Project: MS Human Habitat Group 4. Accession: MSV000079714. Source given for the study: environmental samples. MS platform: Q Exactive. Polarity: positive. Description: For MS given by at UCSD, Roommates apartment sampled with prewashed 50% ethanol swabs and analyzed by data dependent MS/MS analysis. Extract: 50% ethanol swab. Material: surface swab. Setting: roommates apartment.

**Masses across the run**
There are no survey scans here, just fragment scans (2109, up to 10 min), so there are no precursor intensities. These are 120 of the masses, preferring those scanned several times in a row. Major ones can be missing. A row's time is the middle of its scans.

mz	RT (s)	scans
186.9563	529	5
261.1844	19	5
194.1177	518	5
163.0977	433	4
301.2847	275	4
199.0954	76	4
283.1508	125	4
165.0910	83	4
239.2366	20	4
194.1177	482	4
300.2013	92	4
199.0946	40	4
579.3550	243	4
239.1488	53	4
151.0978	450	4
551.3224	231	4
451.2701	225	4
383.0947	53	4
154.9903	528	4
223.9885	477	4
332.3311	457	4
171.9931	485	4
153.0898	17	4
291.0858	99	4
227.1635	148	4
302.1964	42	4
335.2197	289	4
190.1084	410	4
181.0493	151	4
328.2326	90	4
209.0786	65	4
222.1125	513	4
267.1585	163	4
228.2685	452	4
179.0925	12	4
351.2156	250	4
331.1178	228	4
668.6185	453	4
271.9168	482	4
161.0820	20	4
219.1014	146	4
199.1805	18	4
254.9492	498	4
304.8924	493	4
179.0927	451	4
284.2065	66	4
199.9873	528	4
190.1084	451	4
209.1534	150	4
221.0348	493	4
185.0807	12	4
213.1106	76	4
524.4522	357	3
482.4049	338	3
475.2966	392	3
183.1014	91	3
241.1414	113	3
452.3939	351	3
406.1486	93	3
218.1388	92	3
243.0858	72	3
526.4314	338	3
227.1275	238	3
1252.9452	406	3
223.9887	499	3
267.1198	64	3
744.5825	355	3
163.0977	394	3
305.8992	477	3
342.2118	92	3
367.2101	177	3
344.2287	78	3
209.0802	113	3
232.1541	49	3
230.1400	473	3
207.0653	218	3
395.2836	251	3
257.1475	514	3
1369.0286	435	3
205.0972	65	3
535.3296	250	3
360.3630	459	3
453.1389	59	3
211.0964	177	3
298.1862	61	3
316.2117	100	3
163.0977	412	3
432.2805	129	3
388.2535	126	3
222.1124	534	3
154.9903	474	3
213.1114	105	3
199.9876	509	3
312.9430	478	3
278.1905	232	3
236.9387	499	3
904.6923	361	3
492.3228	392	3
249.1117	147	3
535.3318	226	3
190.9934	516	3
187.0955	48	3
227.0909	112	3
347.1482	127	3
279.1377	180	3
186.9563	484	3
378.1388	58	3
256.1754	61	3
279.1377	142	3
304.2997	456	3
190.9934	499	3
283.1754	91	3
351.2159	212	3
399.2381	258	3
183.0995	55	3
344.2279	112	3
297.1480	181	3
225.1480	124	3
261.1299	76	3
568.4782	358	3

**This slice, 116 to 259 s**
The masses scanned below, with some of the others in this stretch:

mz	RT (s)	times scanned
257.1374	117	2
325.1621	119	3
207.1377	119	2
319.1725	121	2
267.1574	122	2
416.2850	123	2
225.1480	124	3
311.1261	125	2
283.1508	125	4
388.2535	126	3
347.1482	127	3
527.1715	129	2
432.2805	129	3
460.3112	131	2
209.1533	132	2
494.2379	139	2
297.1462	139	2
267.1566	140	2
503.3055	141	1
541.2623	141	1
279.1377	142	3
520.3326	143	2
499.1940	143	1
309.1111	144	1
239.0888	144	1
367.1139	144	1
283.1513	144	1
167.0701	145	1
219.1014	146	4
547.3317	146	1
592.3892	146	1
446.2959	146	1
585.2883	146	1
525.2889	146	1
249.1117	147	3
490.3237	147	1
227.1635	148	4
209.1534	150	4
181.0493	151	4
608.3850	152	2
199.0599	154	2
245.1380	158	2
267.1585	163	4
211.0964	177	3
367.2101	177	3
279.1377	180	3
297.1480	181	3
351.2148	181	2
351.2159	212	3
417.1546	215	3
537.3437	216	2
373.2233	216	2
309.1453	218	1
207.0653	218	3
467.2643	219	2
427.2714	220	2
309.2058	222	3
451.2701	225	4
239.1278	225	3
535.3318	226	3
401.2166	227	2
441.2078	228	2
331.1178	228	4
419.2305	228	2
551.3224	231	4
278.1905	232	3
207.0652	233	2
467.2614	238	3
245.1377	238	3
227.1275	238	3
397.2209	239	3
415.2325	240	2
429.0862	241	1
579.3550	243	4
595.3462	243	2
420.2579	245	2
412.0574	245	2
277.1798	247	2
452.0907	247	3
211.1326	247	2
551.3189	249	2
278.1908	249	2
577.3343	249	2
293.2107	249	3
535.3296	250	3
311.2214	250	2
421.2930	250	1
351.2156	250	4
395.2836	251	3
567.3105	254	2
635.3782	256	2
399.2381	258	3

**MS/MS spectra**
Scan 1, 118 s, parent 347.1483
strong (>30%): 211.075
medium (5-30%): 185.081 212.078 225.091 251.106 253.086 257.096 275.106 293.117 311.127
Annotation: Tentatively Oc1ccc2cc1-c1cc(ccc1O)CC(O)C(O)CC(O)C(O)C2 or a related isomer (C19H22O6, [M+H]+). (p = 0.51).
Annotated peaks: 185.081 = C9H13O4+ | 211.075 = C14H11O2+ | 225.091 = C15H13O2+ | 251.106 = C17H15O2+ | 253.086 = C16H13O3+ | 257.096 = C19H13O+ | 275.106 = C19H15O2+ | 293.117 = C19H17O3+ | 311.127 = C19H19O4+
Candidates for C19H22O6 [M+H]+, with the chance of each: 0.35 Oc1ccc2cc1-c1cc(ccc1O)CC(O)C(O)CC(O)C(O)C2 | 0.11 Oc1ccc2cc1-c1cc(ccc1O)CC(O)C(O)C(O)CC(O)C2 | 0.54 something else

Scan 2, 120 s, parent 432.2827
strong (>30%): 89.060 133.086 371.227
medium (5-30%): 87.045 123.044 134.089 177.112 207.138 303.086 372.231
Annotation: Small ions: 123.044 C7H7O2+, 89.060 C4H9O2+, 87.045 C4H7O2+. Possible markers: 89.060 (polyethylene glycol unit). No formula scored well. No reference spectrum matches.

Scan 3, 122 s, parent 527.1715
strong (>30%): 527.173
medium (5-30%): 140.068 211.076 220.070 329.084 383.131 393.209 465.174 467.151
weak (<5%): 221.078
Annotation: Ion C22H32NaO13+, likely [M+Na]+ of C22H32O13; structure open. (p = 0.79).
Annotated peaks: 211.076 = C14H11O2+ | 220.070 = C10H13NaO4+• | 221.078 = C10H14NaO4+ | 329.084 = C12H18NaO9+ | 383.131 = C16H24NaO9+ | 465.174 = C21H30NaO10+ | 467.151 = C20H28NaO11+ | 527.173 = precursor
Candidates for C22H32O13 [M+Na]+, with the chance of each: 0.13 COc1cc(CC(O)CO)ccc1OC1OC(COC(=O)CC(C)(O)CC(=O)O)C(O)C(O)C1O (in silico) | 0.87 something else

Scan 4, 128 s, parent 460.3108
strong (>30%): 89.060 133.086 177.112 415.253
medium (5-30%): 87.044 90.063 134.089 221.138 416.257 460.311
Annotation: [M+NH4]+ of C20H42O10; best candidate, uncertain: PEG-10EO, CCOCCOCCOCCOCCOCCOCCOCCOCCOCCO. (p = 0.55). Class: Organooxygen compounds.
Annotated peaks: 87.044 = C4H7O2+ | 89.060 = C4H9O2+ | 177.112 = C8H17O4+ | 221.138 = C10H21O5+ | 415.253 = C18H39O10+ | 460.311 = precursor
Candidates for C20H42O10 [M+NH4]+, with the chance of each: 0.55 PEG-10EO, CCOCCOCCOCCOCCOCCOCCOCCOCCOCCO | 0.45 something else

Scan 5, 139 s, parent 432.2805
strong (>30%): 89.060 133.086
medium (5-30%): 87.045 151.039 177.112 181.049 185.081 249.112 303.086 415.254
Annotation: [M+NH4]+ of C18H38O10; best candidate, uncertain: Nonaethylene glycol, OCCOCCOCCOCCOCCOCCOCCOCCOCCO. (p = 0.68). Class: Organooxygen compounds. A better scan would help confirm this.
Annotated peaks: 87.045 = C4H7O2+ | 89.060 = C4H9O2+ | 151.039 = C8H7O3+ | 177.112 = C8H17O4+ | 181.049 = C9H9O4+ | 185.081 = C9H13O4+ | 415.254 = C18H39O10+
Candidates for C18H38O10 [M+NH4]+, with the chance of each: 0.68 Nonaethylene glycol, OCCOCCOCCOCCOCCOCCOCCOCCOCCO | 0.32 something else

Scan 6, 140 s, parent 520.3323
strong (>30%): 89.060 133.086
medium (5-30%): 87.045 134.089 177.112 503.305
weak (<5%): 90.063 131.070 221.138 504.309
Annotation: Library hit: undecaethylene glycol; C22H46O12; [M+NH4]+; OCCOCCOCCOCCOCCOCCOCCOCCOCCOCCOCCO. Class: Organooxygen compounds.
Annotated peaks: 87.045 = C4H7O2+ | 89.060 = C4H9O2+ (piece *CCOCCO) | 131.070 = C6H11O3+ | 177.112 = C8H17O4+ (piece *CCOCCOCCOCCO) | 221.138 = C10H21O5+ (piece *CCOCCOCCOCCOCCO) | 503.305 = C22H47O12+

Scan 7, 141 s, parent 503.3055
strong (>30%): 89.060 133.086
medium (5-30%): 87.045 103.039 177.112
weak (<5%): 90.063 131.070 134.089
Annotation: Comes out with scan 6, and together they fit one molecule, C22H46O12, as [M+NH4]+ there and [M+H]+ here. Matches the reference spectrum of undecaethylene glycol. Formula C22H46O12, ion [M+H]+, structure OCCOCCOCCOCCOCCOCCOCCOCCOCCOCCOCCO. Compound class: Organooxygen compounds.
Annotated peaks: 87.045 = C4H7O2+ | 89.060 = C4H9O2+ (piece *CCOCCO) | 131.070 = C6H11O3+ | 177.112 = C8H17O4+ (piece *CCOCCOCCOCCO)

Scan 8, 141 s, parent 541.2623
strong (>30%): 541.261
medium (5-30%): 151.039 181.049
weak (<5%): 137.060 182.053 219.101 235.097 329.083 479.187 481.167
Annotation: Elutes with scan 6, and the two masses fit one molecule, C22H46O12, as [M+NH4]+ there and [M+K]+ here. [M+K]+ of C22H46O12, probably undecaethylene glycol, OCCOCCOCCOCCOCCOCCOCCOCCOCCOCCOCCO. (p = 0.83). Class: Organooxygen compounds. This ion alone may not settle the call.
Annotated peaks: 137.060 = C8H9O2+ | 151.039 = C8H7O3+ | 181.049 = C9H9O4+ | 219.101 = C13H15O3+ | 235.097 = C13H15O4+ | 541.261 = precursor

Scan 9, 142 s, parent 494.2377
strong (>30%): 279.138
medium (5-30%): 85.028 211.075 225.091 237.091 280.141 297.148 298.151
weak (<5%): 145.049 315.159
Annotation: Ion C25H36NO9+, likely [M+NH4]+ of C25H32O9; structure open.

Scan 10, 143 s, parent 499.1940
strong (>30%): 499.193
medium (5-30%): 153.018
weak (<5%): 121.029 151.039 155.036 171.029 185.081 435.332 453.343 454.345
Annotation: Comes out with scan 9, and the two masses fit one molecule, C25H32O9, as [M+NH4]+ there and [M+Na]+ here. So this ion is probably C25H32NaO9+.
Annotated peaks: 121.029 = C7H5O2+ | 151.039 = C8H7O3+ | 153.018 = C7H5O4+ | 171.029 = C7H7O5+ | 185.081 = C9H13O4+ | 499.193 = precursor

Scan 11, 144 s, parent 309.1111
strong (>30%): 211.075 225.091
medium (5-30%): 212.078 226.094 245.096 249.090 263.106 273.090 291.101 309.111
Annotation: Tentative composition C19H17O4+. (p = 0.58).
Annotated peaks: 211.075 = C14H11O2+ | 225.091 = C15H13O2+ | 245.096 = C18H13O+ | 249.090 = C17H13O2+ | 263.106 = C18H15O2+ | 273.090 = C19H13O2+ | 291.101 = C19H15O3+ | 309.111 = precursor
Candidates for C19H16O4 [M+H]+, with the chance of each: 0.07 O=C1C=Cc2ccc(O)c(c2)-c2cc(ccc2O)CCC(=O)C1 (in silico) | 0.04 O=C1C=CC(=O)Cc2ccc(O)c(c2)-c2cc(ccc2O)CC1 (in silico) | 0.89 something else

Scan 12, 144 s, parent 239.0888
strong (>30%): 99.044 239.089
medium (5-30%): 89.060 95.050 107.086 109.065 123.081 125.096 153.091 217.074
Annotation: Ion C10H16NaO5+, likely [M+Na]+ of C10H16O5; structure open. (p = 0.86).
Annotated peaks: 89.060 = C4H9O2+ | 95.050 = C6H7O+ | 99.044 = C5H7O2+ | 107.086 = C8H11+ | 109.065 = C7H9O+ | 123.081 = C8H11O+ | 125.096 = C8H13O+ | 153.091 = C9H13O2+ | 239.089 = precursor

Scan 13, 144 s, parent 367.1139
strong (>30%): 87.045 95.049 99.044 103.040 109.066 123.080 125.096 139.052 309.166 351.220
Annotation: Small ions: 125.096 C8H13O+, 123.080 C8H11O+, 99.044 C5H7O2+, 95.049 C6H7O+. No formula scored well. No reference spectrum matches.

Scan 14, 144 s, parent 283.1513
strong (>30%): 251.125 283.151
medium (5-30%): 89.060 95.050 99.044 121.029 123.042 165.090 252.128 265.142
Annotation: Ion C13H24NaO5+, likely [M+Na]+ of C13H24O5; structure open. A better scan would help confirm this. (p = 0.73).
Annotated peaks: 89.060 = C4H9O2+ | 95.050 = C6H7O+ | 99.044 = C5H7O2+ | 121.029 = C7H5O2+ | 123.042 = C5H8NaO2+ | 165.090 = C8H14NaO2+ | 251.125 = C12H20NaO4+ | 265.142 = C13H22NaO4+ | 283.151 = precursor

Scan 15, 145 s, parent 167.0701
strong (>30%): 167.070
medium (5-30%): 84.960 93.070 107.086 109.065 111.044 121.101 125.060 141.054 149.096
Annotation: Ion formula C9H11O3+; adduct and structure open. (p = 1.00).
Annotated peaks: 93.070 = C7H9+ | 109.065 = C7H9O+ | 111.044 = C6H7O2+ | 125.060 = C7H9O2+ | 141.054 = C7H9O3+ | 167.070 = precursor

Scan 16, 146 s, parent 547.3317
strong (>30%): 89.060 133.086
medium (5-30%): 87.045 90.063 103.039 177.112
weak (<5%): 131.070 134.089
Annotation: [M+H]+ of C24H50O13, probably dodecaethylene glycol, OCCOCCOCCOCCOCCOCCOCCOCCOCCOCCOCCOCCO. (p = 0.83). Class: Organooxygen compounds.
Annotated peaks: 87.045 = C4H7O2+ | 89.060 = C4H9O2+ (piece *CCOCCO) | 103.039 = C4H7O3+ | 177.112 = C8H17O4+ (piece *CCOCCOCCOCCO)
Candidates for C24H50O13 [M+H]+, with the chance of each: 0.83 dodecaethylene glycol, OCCOCCOCCOCCOCCOCCOCCOCCOCCOCCOCCOCCO | 0.17 something else

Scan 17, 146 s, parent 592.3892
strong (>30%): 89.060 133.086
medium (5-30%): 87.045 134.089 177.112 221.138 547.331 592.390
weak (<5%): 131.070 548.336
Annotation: Ion C26H58NO13+, likely [M+NH4]+ of C26H54O13; structure open. (p = 0.77). Class: Organooxygen compounds.
Annotated peaks: 87.045 = C4H7O2+ | 89.060 = C4H9O2+ | 131.070 = C6H11O3+ | 177.112 = C8H17O4+ | 221.138 = C10H21O5+ | 547.331 = C24H51O13+ | 592.390 = precursor
Candidates for C26H54O13 [M+NH4]+, with the chance of each: 0.43 CCOCCOCCOCCOCCOCCOCCOCCOCCOCCOCCOCCOCCO | 0.05 OCCOCCOCCOCCOCCOCCCCOCCOCCOCCOCCOCCOCCO | 0.52 something else

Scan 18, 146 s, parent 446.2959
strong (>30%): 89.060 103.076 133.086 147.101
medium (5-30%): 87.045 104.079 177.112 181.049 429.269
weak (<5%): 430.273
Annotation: [M+NH4]+ of C19H40O10, probably nonaethylene glycol monomethyl ether, COCCOCCOCCOCCOCCOCCOCCOCCOCCO. (p = 0.73). Class: Organooxygen compounds.
Annotated peaks: 87.045 = C4H7O2+ | 89.060 = C4H9O2+ | 103.076 = C5H11O2+ (piece *CCOCCOC) | 147.101 = C7H15O3+ (piece *CCOCCOCCOC) | 177.112 = C8H17O4+ | 181.049 = C9H9O4+ | 429.269 = C19H41O10+
Candidates for C19H40O10 [M+NH4]+, with the chance of each: 0.73 nonaethylene glycol monomethyl ether, COCCOCCOCCOCCOCCOCCOCCOCCOCCO | 0.27 something else

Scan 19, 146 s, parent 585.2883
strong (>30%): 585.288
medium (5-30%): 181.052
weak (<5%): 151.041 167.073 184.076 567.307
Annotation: Appears at about the same time as scan 16, and the two masses fit one molecule, C24H50O13, as [M+H]+ there and [M+K]+ here. So this ion is probably C24H50KO13+.

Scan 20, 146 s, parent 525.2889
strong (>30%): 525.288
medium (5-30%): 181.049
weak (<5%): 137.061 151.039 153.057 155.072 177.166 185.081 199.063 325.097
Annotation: Appears at about the same time as scan 6, and the two masses fit one molecule, C22H46O12, as [M+NH4]+ there and [M+Na]+ here. [M+Na]+ of C22H46O12, probably undecaethylene glycol, OCCOCCOCCOCCOCCOCCOCCOCCOCCOCCOCCO. (p = 0.80). Class: Organooxygen compounds. This ion alone may not settle the call.
Annotated peaks: 151.039 = C8H7O3+ | 181.049 = C9H9O4+ | 185.081 = C9H13O4+ | 525.288 = precursor

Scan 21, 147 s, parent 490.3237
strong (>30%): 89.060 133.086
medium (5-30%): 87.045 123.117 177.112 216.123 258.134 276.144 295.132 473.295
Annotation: Tentative composition C21H48NO11+. (p = 0.61).
Annotated peaks: 87.045 = C4H7O2+ | 89.060 = C4H9O2+ | 123.117 = C9H15+ | 177.112 = C8H17O4+ | 216.123 = C10H18NO4+ | 258.134 = C12H20NO5+ | 473.295 = C21H45O11+
Candidates for C21H44O11 [M+NH4]+, with the chance of each: 0.37 COCCOCCOCCOCCOCCOCCOCCOCCOCCOCCO | 0.63 something else

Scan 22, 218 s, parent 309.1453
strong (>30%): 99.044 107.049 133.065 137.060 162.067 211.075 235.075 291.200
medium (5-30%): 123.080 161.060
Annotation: Small ions: 123.080 C8H11O+, 107.049 C7H7O+, 99.044 C5H7O2+. No formula scored well. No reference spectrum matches.

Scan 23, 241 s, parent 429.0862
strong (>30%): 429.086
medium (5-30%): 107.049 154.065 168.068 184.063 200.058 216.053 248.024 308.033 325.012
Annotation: Tentatively Cc1cc(O)ccc1N=Nc1ccc(Nc2ccc(S(=O)(=O)O)cc2[N+](=O)[O-])cc1 or a related isomer (C19H16N4O6S, [M+H]+). (p = 0.52). Class: Benzene and substituted derivatives.
Annotated peaks: 107.049 = C7H7O+ | 248.024 = C11H8N2O3S+• | 308.033 = C12H10N3O5S+ | 429.086 = precursor
Candidates for C19H16N4O6S [M+H]+, with the chance of each: 0.19 Cc1cc(O)ccc1N=Nc1ccc(Nc2ccc(S(=O)(=O)O)cc2[N+](=O)[O-])cc1 | 0.03 Cc1ccc(O)c(N=Nc2ccc(Nc3ccc(S(=O)(=O)O)cc3[N+](=O)[O-])cc2)c1 (in silico) | 0.78 something else

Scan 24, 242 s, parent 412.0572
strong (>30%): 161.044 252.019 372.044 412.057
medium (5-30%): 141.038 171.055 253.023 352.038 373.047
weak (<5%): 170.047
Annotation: Ion formula C17H13F3N3O4S+; adduct and structure open. (p = 0.91). Class: Naphthalenes.
Annotated peaks: 161.044 = C7H6F3N+• | 171.055 = C10H7N2O+ | 412.057 = precursor

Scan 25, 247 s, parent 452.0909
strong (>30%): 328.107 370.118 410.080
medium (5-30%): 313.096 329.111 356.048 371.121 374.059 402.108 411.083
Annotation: Tentatively CC(=O)Nc1ccc(Nc2cc(S(=O)(=O)O)c(N)c3c2C(=O)c2ccccc2C3=O)cc1 or a related isomer (C22H17N3O6S, [M+H]+). (p = 0.50). Class: Anthracenes.
Annotated peaks: 328.107 = C20H14N3O2+ | 370.118 = C22H16N3O3+ | 374.059 = C20H12N3O3S+ | 402.108 = C22H16N3O5+ | 410.080 = C20H16N3O5S+
Candidates for C22H17N3O6S [M+H]+, with the chance of each: 0.18 CC(=O)Nc1ccc(Nc2cc(S(=O)(=O)O)c(N)c3c2C(=O)c2ccccc2C3=O)cc1 | 0.14 CC(=O)Nc1cccc(Nc2cc(S(=O)(=O)O)c(N)c3c2C(=O)c2ccccc2C3=O)c1 | 0.68 something else

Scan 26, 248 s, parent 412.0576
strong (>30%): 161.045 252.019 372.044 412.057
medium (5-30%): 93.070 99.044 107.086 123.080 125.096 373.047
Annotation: Tentative composition C17H13F3N3O4S+. A better scan would help confirm this.

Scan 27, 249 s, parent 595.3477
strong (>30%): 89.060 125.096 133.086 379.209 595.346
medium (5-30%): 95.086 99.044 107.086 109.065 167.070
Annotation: Small ions: 125.096 C8H13O+, 109.065 C7H9O+, 107.086 C8H11+, 99.044 C5H7O2+, 95.086 C7H11+, 89.060 C4H9O2+. Possible markers: 89.060 (polyethylene glycol unit). No formula scored well. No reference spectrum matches.

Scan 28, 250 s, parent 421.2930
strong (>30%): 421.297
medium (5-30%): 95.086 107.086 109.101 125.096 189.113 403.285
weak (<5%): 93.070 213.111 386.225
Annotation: Small ions: 125.096 C8H13O+, 109.101 C8H13+, 107.086 C8H11+, 95.086 C7H11+, 93.070 C7H9+. Formula candidates: C24H38N4NaO+, score 0.08. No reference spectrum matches.

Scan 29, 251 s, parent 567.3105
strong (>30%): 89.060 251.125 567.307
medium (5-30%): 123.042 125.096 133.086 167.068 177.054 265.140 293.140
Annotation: Small ions: 125.096 C8H13O+, 89.060 C4H9O2+. Possible markers: 89.060 (polyethylene glycol unit). No formula scored well. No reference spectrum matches.

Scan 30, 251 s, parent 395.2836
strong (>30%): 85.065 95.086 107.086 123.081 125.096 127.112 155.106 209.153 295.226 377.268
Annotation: Small ions: 127.112 C8H15O+, 125.096 C8H13O+, 123.081 C8H11O+, 107.086 C8H11+, 95.086 C7H11+, 85.065 C5H9O+. No formula scored well. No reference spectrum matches.

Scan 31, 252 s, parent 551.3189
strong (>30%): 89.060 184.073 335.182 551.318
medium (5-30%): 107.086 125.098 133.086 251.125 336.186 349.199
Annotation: Small ions: 107.086 C8H11+, 89.060 C4H9O2+. Possible markers: 89.060 (polyethylene glycol unit). No formula scored well. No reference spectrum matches.

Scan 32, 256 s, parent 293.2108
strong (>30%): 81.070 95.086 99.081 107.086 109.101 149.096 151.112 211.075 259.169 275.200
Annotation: Neutral losses: H2O to 275.200. Small ions: 151.112 C10H15O+, 149.096 C10H13O+, 109.101 C8H13+, 107.086 C8H11+, 99.081 C6H11O+, 95.086 C7H11+, 81.070 C6H9+. No formula scored well. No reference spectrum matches.

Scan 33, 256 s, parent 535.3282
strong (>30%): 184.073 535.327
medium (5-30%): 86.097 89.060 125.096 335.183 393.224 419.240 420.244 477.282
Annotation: Small ions: 125.096 C8H13O+, 89.060 C4H9O2+, 86.097 C5H12N+. No formula scored well. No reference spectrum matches.

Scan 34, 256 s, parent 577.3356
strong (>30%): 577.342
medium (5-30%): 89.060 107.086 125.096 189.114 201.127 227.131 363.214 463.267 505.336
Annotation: Small ions: 125.096 C8H13O+, 107.086 C8H11+, 89.060 C4H9O2+. Possible markers: 89.060 (polyethylene glycol unit). No formula scored well. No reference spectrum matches.

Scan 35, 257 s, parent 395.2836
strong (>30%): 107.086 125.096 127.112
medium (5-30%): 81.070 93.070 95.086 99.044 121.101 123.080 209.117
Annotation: Small ions: 127.112 C8H15O+, 125.096 C8H13O+, 123.080 C8H11O+, 121.101 C9H13+, 107.086 C8H11+, 99.044 C5H7O2+, 95.086 C7H11+, 93.070 C7H9+, 81.070 C6H9+. Formula candidates: C20H43O5S+, score 0.12. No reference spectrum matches.

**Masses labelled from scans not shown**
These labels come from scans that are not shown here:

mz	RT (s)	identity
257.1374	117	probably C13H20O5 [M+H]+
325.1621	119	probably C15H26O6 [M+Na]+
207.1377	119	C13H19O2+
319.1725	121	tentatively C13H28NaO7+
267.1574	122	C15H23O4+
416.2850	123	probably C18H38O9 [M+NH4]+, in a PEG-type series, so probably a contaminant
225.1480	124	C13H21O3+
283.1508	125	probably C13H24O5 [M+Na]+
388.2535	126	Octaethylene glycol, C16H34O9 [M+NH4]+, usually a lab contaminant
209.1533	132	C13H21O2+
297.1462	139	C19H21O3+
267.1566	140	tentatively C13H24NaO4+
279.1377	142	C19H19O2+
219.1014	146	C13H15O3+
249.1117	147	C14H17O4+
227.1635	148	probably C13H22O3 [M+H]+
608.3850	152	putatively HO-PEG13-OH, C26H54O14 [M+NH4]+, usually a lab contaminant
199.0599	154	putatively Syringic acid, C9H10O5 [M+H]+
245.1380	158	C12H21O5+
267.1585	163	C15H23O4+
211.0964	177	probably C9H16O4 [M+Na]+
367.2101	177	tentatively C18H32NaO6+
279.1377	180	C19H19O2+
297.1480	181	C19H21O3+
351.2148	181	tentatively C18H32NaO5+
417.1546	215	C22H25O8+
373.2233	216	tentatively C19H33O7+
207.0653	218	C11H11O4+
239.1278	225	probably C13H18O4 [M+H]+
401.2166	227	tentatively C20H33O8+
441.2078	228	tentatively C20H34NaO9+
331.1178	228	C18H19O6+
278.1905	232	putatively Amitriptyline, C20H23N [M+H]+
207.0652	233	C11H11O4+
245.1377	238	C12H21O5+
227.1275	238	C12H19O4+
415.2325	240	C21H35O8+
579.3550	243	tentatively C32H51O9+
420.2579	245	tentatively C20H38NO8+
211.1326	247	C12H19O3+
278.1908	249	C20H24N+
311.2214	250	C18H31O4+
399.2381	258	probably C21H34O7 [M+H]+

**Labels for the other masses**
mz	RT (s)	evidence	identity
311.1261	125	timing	probably [M+H-2H2O]+ of the molecule that gives 347.1482 (tentatively Oc1ccc2cc1-c1cc(ccc1O)CC(O)C(O)CC(O)C(O)C2 or an isomer)
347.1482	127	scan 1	tentatively Oc1ccc2cc1-c1cc(ccc1O)CC(O)C(O)CC(O)C(O)C2 or an isomer, C19H22O6 [M+H]+
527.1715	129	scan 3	probably C22H32O13 [M+Na]+
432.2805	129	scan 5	tentatively Nonaethylene glycol, C18H38O10 [M+NH4]+, usually a lab contaminant
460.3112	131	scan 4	tentatively PEG-10EO, C20H42O10 [M+NH4]+, usually a lab contaminant
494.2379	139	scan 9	probably C25H32O9 [M+NH4]+
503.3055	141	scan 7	putatively undecaethylene glycol, C22H46O12 [M+H]+, usually a lab contaminant
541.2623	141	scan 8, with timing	probably [M+K]+ of the molecule that gives 503.3055 (putatively undecaethylene glycol), usually a lab contaminant
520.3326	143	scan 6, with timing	probably [M+NH4]+ of the molecule that gives 503.3055 (putatively undecaethylene glycol), usually a lab contaminant
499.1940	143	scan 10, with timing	probably [M+Na]+ of the molecule that gives 494.2379 (C25H32O9)
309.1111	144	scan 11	tentatively C19H17O4+
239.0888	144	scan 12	probably C10H16O5 [M+Na]+
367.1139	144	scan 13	unassigned
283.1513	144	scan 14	probably C13H24O5 [M+Na]+
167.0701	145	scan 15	C9H11O3+
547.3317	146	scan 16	likely dodecaethylene glycol, C24H50O13 [M+H]+, usually a lab contaminant
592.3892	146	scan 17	probably C26H54O13 [M+NH4]+, in a PEG-type series, so probably a contaminant
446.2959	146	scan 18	likely nonaethylene glycol monomethyl ether, C19H40O10 [M+NH4]+, usually a lab contaminant
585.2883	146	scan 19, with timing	probably [M+K]+ of the molecule that gives 547.3317 (likely dodecaethylene glycol), usually a lab contaminant
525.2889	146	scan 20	likely undecaethylene glycol, C22H46O12 [M+Na]+, usually a lab contaminant
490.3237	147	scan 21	tentatively C21H48NO11+
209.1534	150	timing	probably [M+H-H2O]+ of the molecule that gives 227.1635 (C13H22O3)
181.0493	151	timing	probably [M+H-H2O]+ of the molecule that gives 199.0599 (putatively Syringic acid)
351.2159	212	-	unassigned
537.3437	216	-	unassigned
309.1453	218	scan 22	unassigned
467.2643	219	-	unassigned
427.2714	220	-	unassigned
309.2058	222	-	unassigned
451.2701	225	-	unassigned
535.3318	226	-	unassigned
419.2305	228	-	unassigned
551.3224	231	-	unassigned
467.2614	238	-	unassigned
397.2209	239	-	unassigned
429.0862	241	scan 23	tentatively Cc1cc(O)ccc1N=Nc1ccc(Nc2ccc(S(=O)(=O)O)cc2[N+](=O)[O-])cc1 or an isomer, C19H16N4O6S [M+H]+
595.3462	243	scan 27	unassigned
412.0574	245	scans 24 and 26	C17H13F3N3O4S+
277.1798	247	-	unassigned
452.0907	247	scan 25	tentatively CC(=O)Nc1ccc(Nc2cc(S(=O)(=O)O)c(N)c3c2C(=O)c2ccccc2C3=O)cc1 or an isomer, C22H17N3O6S [M+H]+
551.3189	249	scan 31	unassigned
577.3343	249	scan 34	unassigned
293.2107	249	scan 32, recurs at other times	unassigned (perhaps background, or a peak's tail)
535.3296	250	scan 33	unassigned
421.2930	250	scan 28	unassigned
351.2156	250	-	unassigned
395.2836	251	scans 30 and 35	unassigned
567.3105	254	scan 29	unassigned
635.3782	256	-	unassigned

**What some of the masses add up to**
- At 127 s, 2 masses probably come from one molecule, tentatively Oc1ccc2cc1-c1cc(ccc1O)CC(O)C(O)CC(O)C(O)C2 or an isomer (C19H22O6): 347.1482 [M+H]+ and 311.1261 [M+H-2H2O]+.
- At 139 s, 2 masses probably come from one molecule, C25H32O9: 494.2379 [M+NH4]+ and 499.1940 [M+Na]+.
- At 141 s, 3 masses probably come from one molecule, putatively undecaethylene glycol (C22H46O12), usually a lab contaminant: 503.3055 [M+H]+, 520.3326 [M+NH4]+ and 541.2623 [M+K]+.
- At 146 s, 2 masses probably come from one molecule, likely dodecaethylene glycol (C24H50O13), usually a lab contaminant: 547.3317 [M+H]+ and 585.2883 [M+K]+.
- At 148 s, 2 masses probably come from one molecule, C13H22O3: 227.1635 [M+H]+ and 209.1534 [M+H-H2O]+.
- At 154 s, 2 masses probably come from one molecule, putatively Syringic acid (C9H10O5): 199.0599 [M+H]+ and 181.0493 [M+H-H2O]+.